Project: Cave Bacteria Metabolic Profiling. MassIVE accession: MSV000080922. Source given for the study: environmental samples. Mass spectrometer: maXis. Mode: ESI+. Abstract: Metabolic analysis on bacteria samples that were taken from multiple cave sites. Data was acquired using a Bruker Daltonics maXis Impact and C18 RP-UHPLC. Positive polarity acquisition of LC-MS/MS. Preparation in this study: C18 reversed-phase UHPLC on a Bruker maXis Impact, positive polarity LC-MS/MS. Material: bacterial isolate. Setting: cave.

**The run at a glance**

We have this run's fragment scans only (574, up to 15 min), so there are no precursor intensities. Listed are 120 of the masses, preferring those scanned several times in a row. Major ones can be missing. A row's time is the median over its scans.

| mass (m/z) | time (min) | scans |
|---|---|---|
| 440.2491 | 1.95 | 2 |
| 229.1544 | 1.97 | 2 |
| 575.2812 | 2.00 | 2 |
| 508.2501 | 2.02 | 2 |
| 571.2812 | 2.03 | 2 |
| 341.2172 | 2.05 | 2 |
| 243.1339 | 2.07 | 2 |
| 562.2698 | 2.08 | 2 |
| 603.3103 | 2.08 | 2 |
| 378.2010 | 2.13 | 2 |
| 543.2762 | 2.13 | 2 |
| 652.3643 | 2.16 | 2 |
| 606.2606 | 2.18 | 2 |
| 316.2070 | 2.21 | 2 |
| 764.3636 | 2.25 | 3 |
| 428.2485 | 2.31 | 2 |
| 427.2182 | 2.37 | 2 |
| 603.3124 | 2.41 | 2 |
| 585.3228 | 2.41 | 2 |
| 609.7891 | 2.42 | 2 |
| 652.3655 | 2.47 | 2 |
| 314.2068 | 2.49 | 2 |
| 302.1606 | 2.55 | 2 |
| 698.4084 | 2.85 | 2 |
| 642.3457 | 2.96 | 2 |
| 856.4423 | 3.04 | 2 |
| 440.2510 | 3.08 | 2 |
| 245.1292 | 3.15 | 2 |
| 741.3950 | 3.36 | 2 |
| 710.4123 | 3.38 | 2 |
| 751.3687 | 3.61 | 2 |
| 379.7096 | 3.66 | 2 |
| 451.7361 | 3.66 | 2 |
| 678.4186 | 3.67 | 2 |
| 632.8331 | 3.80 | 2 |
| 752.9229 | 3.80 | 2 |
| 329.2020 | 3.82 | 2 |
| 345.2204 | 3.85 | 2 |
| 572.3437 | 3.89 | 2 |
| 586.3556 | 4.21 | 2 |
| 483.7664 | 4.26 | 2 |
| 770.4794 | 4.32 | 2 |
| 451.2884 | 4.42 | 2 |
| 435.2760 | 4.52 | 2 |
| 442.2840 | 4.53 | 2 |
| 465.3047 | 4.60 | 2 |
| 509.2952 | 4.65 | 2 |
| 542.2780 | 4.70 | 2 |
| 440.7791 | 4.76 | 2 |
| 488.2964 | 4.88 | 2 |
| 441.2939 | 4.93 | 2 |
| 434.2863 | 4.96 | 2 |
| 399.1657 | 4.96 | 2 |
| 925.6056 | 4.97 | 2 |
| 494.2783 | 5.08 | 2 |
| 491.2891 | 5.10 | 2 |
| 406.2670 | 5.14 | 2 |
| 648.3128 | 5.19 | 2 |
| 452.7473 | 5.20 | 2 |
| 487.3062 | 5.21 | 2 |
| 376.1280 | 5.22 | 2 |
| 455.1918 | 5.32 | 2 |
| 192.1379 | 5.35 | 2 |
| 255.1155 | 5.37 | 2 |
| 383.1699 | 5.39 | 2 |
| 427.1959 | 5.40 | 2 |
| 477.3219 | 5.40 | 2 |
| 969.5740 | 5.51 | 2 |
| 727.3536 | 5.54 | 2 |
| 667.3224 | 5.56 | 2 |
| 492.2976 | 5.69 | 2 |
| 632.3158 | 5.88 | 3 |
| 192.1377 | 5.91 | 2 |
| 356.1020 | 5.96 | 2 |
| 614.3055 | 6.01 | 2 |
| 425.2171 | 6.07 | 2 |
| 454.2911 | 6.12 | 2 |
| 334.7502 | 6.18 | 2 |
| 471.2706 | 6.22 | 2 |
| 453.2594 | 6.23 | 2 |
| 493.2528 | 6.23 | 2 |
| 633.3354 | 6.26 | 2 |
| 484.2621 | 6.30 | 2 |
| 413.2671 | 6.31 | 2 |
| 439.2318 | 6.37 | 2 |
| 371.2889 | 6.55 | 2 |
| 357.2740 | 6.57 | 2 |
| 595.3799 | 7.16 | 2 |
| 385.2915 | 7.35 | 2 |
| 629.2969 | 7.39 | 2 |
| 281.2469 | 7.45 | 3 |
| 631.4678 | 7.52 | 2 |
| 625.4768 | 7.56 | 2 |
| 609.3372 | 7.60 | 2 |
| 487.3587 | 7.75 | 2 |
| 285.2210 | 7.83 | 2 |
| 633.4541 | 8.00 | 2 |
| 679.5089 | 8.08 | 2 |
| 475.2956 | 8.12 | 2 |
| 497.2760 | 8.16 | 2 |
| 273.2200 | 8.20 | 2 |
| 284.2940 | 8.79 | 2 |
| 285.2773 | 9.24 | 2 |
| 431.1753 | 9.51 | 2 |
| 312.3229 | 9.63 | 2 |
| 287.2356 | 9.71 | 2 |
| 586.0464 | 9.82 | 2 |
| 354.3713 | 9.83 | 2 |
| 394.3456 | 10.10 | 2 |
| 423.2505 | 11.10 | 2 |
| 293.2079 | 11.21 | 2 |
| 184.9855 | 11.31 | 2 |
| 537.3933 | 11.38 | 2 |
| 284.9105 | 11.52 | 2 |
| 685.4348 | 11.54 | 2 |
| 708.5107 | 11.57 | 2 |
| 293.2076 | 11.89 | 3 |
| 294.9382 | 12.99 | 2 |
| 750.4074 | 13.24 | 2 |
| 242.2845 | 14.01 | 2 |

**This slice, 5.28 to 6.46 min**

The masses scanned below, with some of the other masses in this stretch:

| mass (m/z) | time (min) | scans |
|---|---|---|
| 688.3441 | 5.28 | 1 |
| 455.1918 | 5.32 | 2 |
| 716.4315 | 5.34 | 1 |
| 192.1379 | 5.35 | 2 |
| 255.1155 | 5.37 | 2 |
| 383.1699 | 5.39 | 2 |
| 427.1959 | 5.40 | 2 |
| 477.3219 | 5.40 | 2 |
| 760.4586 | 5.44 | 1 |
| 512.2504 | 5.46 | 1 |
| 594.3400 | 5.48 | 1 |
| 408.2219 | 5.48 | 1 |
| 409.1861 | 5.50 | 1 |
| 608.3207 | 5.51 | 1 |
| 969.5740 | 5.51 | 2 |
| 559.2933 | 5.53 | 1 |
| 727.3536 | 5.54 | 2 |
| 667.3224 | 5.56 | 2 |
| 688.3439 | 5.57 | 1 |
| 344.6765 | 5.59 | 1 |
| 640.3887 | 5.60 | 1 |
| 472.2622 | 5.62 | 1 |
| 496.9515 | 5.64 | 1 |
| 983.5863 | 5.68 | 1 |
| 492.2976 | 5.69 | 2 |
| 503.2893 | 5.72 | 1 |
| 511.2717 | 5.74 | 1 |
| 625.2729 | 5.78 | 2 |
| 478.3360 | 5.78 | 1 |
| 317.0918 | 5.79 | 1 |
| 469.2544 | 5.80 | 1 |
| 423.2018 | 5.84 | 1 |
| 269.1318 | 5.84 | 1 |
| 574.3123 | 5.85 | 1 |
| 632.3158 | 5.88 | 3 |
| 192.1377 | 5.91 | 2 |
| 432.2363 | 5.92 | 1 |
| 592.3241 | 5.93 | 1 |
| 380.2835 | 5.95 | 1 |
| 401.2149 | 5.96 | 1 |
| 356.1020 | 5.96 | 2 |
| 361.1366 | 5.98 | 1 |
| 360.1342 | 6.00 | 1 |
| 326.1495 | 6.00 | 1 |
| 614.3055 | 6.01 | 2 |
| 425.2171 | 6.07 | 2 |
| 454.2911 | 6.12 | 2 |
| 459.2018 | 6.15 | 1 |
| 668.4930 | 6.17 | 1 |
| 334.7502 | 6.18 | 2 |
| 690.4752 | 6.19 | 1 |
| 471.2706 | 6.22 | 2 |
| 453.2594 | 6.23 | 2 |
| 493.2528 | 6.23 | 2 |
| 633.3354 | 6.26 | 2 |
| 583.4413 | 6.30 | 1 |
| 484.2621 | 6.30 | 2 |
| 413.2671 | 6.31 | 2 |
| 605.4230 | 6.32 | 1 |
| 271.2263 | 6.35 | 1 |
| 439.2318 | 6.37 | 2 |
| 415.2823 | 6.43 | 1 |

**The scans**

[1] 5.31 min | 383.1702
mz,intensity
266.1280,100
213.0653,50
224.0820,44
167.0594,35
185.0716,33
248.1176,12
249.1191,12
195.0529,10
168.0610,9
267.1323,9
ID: [M+H]+ of C20H22N4O4; a weak lead is CC(NC(=O)C(NC(=O)c1cc2c(cn1)[nH]c1ccccc12)C(C)C)C(=O)O or something close to it. Likely class: Carboxylic acids and derivatives. This scan alone may not settle the call.
Peak formulas, by exact mass:
  266.1280 = C16H16N3O+
  248.1176 = C16H14N3+
  224.0820 = C13H10N3O+
  213.0653 = C12H9N2O2+
  185.0716 = C11H9N2O+
  167.0594 = C11H7N2+

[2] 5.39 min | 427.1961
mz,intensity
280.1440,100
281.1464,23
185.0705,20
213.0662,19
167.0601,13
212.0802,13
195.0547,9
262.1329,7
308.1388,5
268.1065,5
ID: [M+H]+ of C22H26N4O5; a weak lead is CCC(C)C(NC(=O)c1cc2c(cn1)[nH]c1ccccc12)C(=O)NC(C(=O)O)C(C)O or something close to it. Likely class: Carboxylic acids and derivatives.
Peak formulas, by exact mass:
  308.1388 = C18H18N3O2+
  280.1440 = C17H18N3O+
  268.1065 = C15H14N3O2+
  262.1329 = C17H16N3+
  213.0662 = C12H9N2O2+
  212.0802 = C12H10N3O+
  195.0547 = C12H7N2O+
  185.0705 = C11H9N2O+
  167.0601 = C11H7N2+

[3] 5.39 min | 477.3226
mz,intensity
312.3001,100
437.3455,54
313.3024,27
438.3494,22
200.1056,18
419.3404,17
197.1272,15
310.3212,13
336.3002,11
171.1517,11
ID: Neutral losses: C2H8NO4P to 336.3002.

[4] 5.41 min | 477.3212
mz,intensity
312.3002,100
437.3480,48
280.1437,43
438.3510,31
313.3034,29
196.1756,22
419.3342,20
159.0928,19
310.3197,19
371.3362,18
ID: Not annotated.

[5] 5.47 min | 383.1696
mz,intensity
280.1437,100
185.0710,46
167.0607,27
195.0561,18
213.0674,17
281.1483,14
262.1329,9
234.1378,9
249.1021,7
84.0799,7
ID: Tentative composition C20H23N4O4+.
Peak formulas, by exact mass:
  280.1437 = C17H18N3O+
  262.1329 = C17H16N3+
  249.1021 = C16H13N2O+
  213.0674 = C12H9N2O2+
  195.0561 = C12H7N2O+
  185.0710 = C11H9N2O+
  167.0607 = C11H7N2+
  84.0799 = C5H10N+

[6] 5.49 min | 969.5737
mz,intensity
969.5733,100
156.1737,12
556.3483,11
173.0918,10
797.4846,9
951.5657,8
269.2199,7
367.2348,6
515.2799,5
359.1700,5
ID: Neutral losses: H2O to 951.5657. Low-mass fragments fit 156.1737 C10H22N+.

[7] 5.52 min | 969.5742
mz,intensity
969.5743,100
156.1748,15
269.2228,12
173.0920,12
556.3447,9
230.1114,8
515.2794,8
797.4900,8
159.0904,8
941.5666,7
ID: Low-mass fragments fit 156.1748 C10H22N+.

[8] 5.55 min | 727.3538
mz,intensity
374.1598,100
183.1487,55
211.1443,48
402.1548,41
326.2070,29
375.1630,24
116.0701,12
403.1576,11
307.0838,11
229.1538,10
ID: Low-mass fragments fit 116.0701 C5H10NO2+.

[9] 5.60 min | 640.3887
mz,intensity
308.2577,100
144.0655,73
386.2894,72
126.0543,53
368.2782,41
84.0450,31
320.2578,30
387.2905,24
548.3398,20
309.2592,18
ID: Ion C30H58NO13+, likely [M+H]+ of C30H57NO13; structure open.
Peak formulas, by exact mass:
  548.3398 = C27H50NO10+ (loss of C3H8O3)
  386.2894 = C21H40NO5+
  368.2782 = C21H38NO4+
  320.2578 = C20H34NO2+
  308.2577 = C19H34NO2+
  144.0655 = C6H10NO3+
  126.0543 = C6H8NO2+
  84.0450 = C4H6NO+

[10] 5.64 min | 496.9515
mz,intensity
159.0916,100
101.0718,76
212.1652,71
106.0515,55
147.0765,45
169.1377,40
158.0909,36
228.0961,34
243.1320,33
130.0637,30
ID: Low-mass fragments fit 101.0718 C4H9N2O+.

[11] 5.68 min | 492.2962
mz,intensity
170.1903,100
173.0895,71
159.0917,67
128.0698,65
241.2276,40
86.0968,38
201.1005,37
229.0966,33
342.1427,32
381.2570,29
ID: Low-mass fragments fit 170.1903 C11H24N+, 86.0968 C5H12N+. Commonly read as 86.0968 (leucine or isoleucine immonium), though other structures fit.

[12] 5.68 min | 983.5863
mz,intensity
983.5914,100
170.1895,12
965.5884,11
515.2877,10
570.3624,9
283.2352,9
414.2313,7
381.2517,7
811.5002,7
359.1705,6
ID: Low-mass fragments fit 170.1895 C11H24N+.

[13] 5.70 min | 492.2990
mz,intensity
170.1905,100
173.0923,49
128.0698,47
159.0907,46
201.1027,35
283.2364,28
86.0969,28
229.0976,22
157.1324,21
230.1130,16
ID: Low-mass fragments fit 170.1905 C11H24N+, 86.0969 C5H12N+. Commonly read as 86.0969 (leucine or isoleucine immonium), though other structures fit.

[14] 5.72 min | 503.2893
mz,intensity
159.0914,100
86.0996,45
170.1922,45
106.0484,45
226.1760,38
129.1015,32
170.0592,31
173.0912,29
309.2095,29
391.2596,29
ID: Low-mass fragments fit 170.1922 C11H24N+, 106.0484 C3H8NO3+.

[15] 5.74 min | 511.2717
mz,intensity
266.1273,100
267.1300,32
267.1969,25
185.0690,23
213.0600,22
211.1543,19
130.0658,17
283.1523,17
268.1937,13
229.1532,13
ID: Not annotated.

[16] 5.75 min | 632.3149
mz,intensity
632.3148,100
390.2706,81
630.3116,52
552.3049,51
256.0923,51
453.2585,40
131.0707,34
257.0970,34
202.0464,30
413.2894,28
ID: Not annotated.

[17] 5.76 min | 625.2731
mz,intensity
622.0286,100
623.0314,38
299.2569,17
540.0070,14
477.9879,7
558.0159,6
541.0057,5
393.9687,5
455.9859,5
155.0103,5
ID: Tentative composition C24H51O14P2+. This scan alone may not settle the call. Some main peaks are unassigned, so the spectrum may be mixed.

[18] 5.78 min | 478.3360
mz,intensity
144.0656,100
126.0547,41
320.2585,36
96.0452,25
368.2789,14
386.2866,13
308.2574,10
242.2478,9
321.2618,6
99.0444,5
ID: Tentative composition C24H48NO8+.
Peak formulas, by exact mass:
  386.2866 = C21H40NO5+ (loss of C3H8O3)
  368.2789 = C21H38NO4+
  242.2478 = C15H32NO+
  144.0656 = C6H10NO3+
  126.0547 = C6H8NO2+
  99.0444 = C5H7O2+
  96.0452 = C5H6NO+

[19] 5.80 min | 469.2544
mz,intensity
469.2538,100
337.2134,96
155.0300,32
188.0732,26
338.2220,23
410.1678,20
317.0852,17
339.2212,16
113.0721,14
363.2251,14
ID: Formula candidates: C23H37N2O8+, score 0.08. Neutral losses: C5H8O4 to 337.2134. Low-mass fragments fit 113.0721 C5H9N2O+.

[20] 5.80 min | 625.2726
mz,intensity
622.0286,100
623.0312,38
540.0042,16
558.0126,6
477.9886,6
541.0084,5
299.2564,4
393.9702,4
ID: Tentative composition C24H51O14P2+. This scan alone may not settle the call. Some main peaks are unassigned, so the spectrum may be mixed.

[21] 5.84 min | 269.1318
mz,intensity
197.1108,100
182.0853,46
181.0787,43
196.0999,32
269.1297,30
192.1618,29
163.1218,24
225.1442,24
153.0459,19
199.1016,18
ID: Formula candidates: C13H21N2O2S+, score 0.20. Neutral losses: CO2 to 225.1442.

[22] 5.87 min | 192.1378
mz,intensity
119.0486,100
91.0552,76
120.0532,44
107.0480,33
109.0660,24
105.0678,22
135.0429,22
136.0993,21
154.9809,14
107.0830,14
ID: The ion is C12H18NO+.
Peak formulas, by exact mass:
  119.0486 = C8H7O+ (loss of C4H11N)
  109.0660 = C7H9O+ (loss of C5H9N)
  107.0480 = C7H7O+ (loss of C5H11N)
  91.0552 = C7H7+

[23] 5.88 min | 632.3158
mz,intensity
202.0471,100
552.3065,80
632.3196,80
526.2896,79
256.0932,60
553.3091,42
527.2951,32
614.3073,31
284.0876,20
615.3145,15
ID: Formula candidates: C37H46NO8+, score 0.20; C32H46N3O10+, score 0.14. Neutral losses: H2O to 614.3073.

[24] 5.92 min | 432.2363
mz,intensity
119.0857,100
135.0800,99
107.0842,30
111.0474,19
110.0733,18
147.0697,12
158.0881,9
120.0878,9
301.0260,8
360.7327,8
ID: Tentative composition C24H34NO6+.
Peak formulas, by exact mass:
  135.0800 = C9H11O+
  119.0857 = C9H11+
  107.0842 = C8H11+

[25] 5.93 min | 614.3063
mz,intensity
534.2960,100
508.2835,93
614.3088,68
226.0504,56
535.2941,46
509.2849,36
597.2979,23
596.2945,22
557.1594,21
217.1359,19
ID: Neutral losses: H2O to 596.2945.

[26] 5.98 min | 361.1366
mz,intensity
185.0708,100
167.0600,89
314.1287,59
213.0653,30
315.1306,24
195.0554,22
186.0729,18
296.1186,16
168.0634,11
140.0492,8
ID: Tentatively O=C(NC(Cc1ccccc1)C(=O)O)c1nccc2c1[nH]c1ccccc12 (C21H17N3O3, [M+H]+). Likely class: Carboxylic acids and derivatives. What was isolated is the M+1 isotope of that ion.

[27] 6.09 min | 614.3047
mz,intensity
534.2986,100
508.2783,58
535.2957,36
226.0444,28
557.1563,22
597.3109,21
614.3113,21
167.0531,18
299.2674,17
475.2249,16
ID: Unassigned.

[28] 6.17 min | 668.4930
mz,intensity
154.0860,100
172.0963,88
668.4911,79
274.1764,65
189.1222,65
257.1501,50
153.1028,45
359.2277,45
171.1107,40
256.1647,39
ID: Ion C35H66N5O7+, likely [M+H]+ of C35H65N5O7; structure open.
Candidates for C35H65N5O7 [M+H]+, with the chance of each:
  CCCCCCCCCCCCCCC(=O)NCCCC(=O)NCCCC(=O)NCCCC(=O)NCCCC(=O)NCCCC(=O)O (in silico) (0.13)
  other (0.87)
Peak formulas, by exact mass:
  668.4911 = precursor
  359.2277 = C16H31N4O5+
  274.1764 = C12H24N3O4+
  257.1501 = C12H21N2O4+
  172.0963 = C8H14NO3+
  154.0860 = C8H12NO2+
  153.1028 = C8H13N2O+

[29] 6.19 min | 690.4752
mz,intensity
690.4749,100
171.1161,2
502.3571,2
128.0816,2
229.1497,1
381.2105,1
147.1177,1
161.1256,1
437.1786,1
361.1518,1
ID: Comes out with scan 28, and together they fit one molecule, C35H65N5O7, as [M+H]+ there and [M+Na]+ here. So this ion is probably C35H65N5NaO7+.
Peak formulas, by exact mass:
  690.4749 = precursor
  147.1177 = C11H15+
  128.0816 = C5H10N3O+

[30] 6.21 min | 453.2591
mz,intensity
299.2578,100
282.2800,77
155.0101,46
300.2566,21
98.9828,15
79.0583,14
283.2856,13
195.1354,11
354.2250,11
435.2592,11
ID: Tentative composition C21H42O8P+. Likely class: Glycerophospholipids. This scan alone may not settle the call.
Peak formulas, by exact mass:
  299.2578 = C18H35O3+
  155.0101 = C3H8O5P+
  98.9828 = H4O4P+

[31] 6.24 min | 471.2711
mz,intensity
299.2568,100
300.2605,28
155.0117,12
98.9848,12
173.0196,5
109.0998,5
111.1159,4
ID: Lipid LPG 15:0 (C21H43O9P, [M+H]+); chains and positions are not fixed.
Peak formulas, by exact mass:
  299.2568 = C18H35O3+
  173.0196 = C3H10O6P+
  111.1159 = C8H15+
  109.0998 = C8H13+
  98.9848 = H4O4P+

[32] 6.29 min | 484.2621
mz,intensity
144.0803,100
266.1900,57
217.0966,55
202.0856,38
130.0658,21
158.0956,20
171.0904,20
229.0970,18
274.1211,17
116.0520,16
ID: Tentative composition C27H38N3O3S+.
Peak formulas, by exact mass:
  229.0970 = C13H13N2O2+
  217.0966 = C12H13N2O2+
  202.0856 = C12H12NO2+
  171.0904 = C11H11N2+
  158.0956 = C11H12N+
  144.0803 = C10H10N+
  130.0658 = C9H8N+
  116.0520 = C5H10NS+

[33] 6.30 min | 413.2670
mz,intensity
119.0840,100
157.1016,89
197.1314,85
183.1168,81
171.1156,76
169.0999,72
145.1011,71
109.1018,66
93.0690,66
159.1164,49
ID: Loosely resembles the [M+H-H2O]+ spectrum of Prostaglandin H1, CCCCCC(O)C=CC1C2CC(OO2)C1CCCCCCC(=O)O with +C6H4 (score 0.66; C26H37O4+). Low-mass fragments fit 109.1018 C8H13+.

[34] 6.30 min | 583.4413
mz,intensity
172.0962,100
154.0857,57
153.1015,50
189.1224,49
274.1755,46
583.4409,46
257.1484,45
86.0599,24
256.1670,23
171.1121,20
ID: Ion C31H59N4O6+, likely [M+H]+ of C31H58N4O6; structure open.
Candidates for C31H58N4O6 [M+H]+, with the chance of each:
  CCCCCCCCCCCCCCC(=O)NCCCC(=O)NCCCC(=O)NCCCC(=O)NCCCC(=O)O (in silico) (0.12)
  other (0.88)
Peak formulas, by exact mass:
  583.4409 = precursor
  274.1755 = C12H24N3O4+
  189.1224 = C8H17N2O3+
  172.0962 = C8H14NO3+
  171.1121 = C8H15N2O2+
  154.0857 = C8H12NO2+
  153.1015 = C8H13N2O+
  86.0599 = C4H8NO+

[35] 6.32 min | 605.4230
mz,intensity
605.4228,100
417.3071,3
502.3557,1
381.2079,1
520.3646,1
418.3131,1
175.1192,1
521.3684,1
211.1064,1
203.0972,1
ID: Elutes with scan 34, and together they fit one molecule, C31H58N4O6, as [M+H]+ there and [M+Na]+ here. So this ion is probably C31H58N4NaO6+.
Peak formulas, by exact mass:
  605.4228 = precursor
  381.2079 = C16H30N4NaO5+

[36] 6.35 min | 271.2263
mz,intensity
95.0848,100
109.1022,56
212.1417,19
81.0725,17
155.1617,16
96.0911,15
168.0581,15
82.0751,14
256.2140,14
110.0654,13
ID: Tentative composition C16H31O3+.

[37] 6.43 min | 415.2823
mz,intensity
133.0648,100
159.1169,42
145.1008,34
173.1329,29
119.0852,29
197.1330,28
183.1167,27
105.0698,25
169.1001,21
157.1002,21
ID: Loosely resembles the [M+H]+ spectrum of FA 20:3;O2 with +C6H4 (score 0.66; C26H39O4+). Formula candidates: C24H40NaO4+, score 0.08.

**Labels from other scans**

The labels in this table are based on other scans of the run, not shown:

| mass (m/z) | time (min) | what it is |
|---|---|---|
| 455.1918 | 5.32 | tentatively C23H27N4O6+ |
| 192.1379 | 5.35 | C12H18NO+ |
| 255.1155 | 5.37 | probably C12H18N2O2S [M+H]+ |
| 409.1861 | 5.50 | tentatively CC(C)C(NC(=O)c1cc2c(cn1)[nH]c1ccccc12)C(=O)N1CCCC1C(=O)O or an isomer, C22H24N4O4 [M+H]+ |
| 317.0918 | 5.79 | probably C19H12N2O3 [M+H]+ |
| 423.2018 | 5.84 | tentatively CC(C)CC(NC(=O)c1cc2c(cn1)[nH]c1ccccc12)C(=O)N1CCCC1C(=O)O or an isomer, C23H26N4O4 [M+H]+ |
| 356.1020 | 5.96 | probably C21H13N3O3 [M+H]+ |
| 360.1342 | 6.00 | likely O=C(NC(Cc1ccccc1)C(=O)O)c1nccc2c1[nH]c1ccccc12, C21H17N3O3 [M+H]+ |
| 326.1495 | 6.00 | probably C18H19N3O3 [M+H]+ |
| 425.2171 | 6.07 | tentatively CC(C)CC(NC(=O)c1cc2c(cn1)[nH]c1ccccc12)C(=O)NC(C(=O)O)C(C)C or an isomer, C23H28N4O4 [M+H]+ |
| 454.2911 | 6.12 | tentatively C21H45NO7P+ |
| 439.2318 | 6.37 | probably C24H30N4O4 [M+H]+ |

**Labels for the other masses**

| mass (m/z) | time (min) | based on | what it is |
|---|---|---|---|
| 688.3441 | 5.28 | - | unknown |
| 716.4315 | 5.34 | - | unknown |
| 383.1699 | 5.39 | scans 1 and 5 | tentatively CC(NC(=O)C(NC(=O)c1cc2c(cn1)[nH]c1ccccc12)C(C)C)C(=O)O or an isomer, C20H22N4O4 [M+H]+ |
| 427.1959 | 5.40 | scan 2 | tentatively CCC(C)C(NC(=O)c1cc2c(cn1)[nH]c1ccccc12)C(=O)NC(C(=O)O)C(C)O or an isomer, C22H26N4O5 [M+H]+ |
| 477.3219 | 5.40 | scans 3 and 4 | unknown |
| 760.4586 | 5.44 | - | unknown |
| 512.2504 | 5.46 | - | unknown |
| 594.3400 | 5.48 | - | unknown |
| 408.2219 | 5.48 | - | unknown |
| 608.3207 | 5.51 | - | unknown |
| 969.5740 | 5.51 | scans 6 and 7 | unknown |
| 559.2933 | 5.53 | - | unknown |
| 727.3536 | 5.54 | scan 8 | unknown |
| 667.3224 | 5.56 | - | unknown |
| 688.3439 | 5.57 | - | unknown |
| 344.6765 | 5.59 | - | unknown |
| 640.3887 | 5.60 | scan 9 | probably C30H57NO13 [M+H]+ |
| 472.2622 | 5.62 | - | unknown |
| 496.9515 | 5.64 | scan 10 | unknown |
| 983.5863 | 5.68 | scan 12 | unknown |
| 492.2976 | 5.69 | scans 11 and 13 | unknown |
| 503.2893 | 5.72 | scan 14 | unknown |
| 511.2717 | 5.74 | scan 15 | unknown |
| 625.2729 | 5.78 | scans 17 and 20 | tentatively C24H51O14P2+ (the spectrum may be mixed) |
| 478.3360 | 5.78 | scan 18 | tentatively C24H48NO8+ |
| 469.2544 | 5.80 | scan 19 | unknown |
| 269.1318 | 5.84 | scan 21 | unknown |
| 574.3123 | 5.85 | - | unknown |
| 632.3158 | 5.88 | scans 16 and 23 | unknown |
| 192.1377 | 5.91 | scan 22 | C12H18NO+ |
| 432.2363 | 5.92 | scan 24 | tentatively C24H34NO6+ |
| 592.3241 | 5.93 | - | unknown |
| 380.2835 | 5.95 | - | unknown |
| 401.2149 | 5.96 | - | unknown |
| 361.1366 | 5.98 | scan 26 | perhaps an isotope peak of C21H18N3O3+ |
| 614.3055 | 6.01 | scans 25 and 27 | unknown |
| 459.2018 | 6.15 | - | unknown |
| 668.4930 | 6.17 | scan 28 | probably C35H65N5O7 [M+H]+ |
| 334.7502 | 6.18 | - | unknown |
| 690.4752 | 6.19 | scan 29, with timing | probably [M+Na]+ of the molecule that gives 668.4930 (C35H65N5O7) |
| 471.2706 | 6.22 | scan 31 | LPG 15:0, C21H43O9P [M+H]+ |
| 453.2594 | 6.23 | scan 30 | tentatively C21H42O8P+ |
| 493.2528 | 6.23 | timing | probably [M+Na]+ of the molecule that gives 471.2706 (LPG 15:0) |
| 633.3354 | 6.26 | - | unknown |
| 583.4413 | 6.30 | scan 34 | probably C31H58N4O6 [M+H]+ |
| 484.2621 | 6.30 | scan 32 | tentatively C27H38N3O3S+ |
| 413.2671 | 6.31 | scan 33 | unknown |
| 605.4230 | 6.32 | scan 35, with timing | probably [M+Na]+ of the molecule that gives 583.4413 (C31H58N4O6) |
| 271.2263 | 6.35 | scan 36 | tentatively C16H31O3+ |
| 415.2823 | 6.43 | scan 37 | unknown |

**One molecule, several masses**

- At 6.17 min, 2 masses probably come from one molecule, C35H65N5O7: 668.4930 [M+H]+ and 690.4752 [M+Na]+.
- At 6.22 min, 2 masses probably come from one molecule, LPG 15:0 (C21H43O9P): 471.2706 [M+H]+ and 493.2528 [M+Na]+.
- At 6.30 min, 2 masses probably come from one molecule, C31H58N4O6: 583.4413 [M+H]+ and 605.4230 [M+Na]+.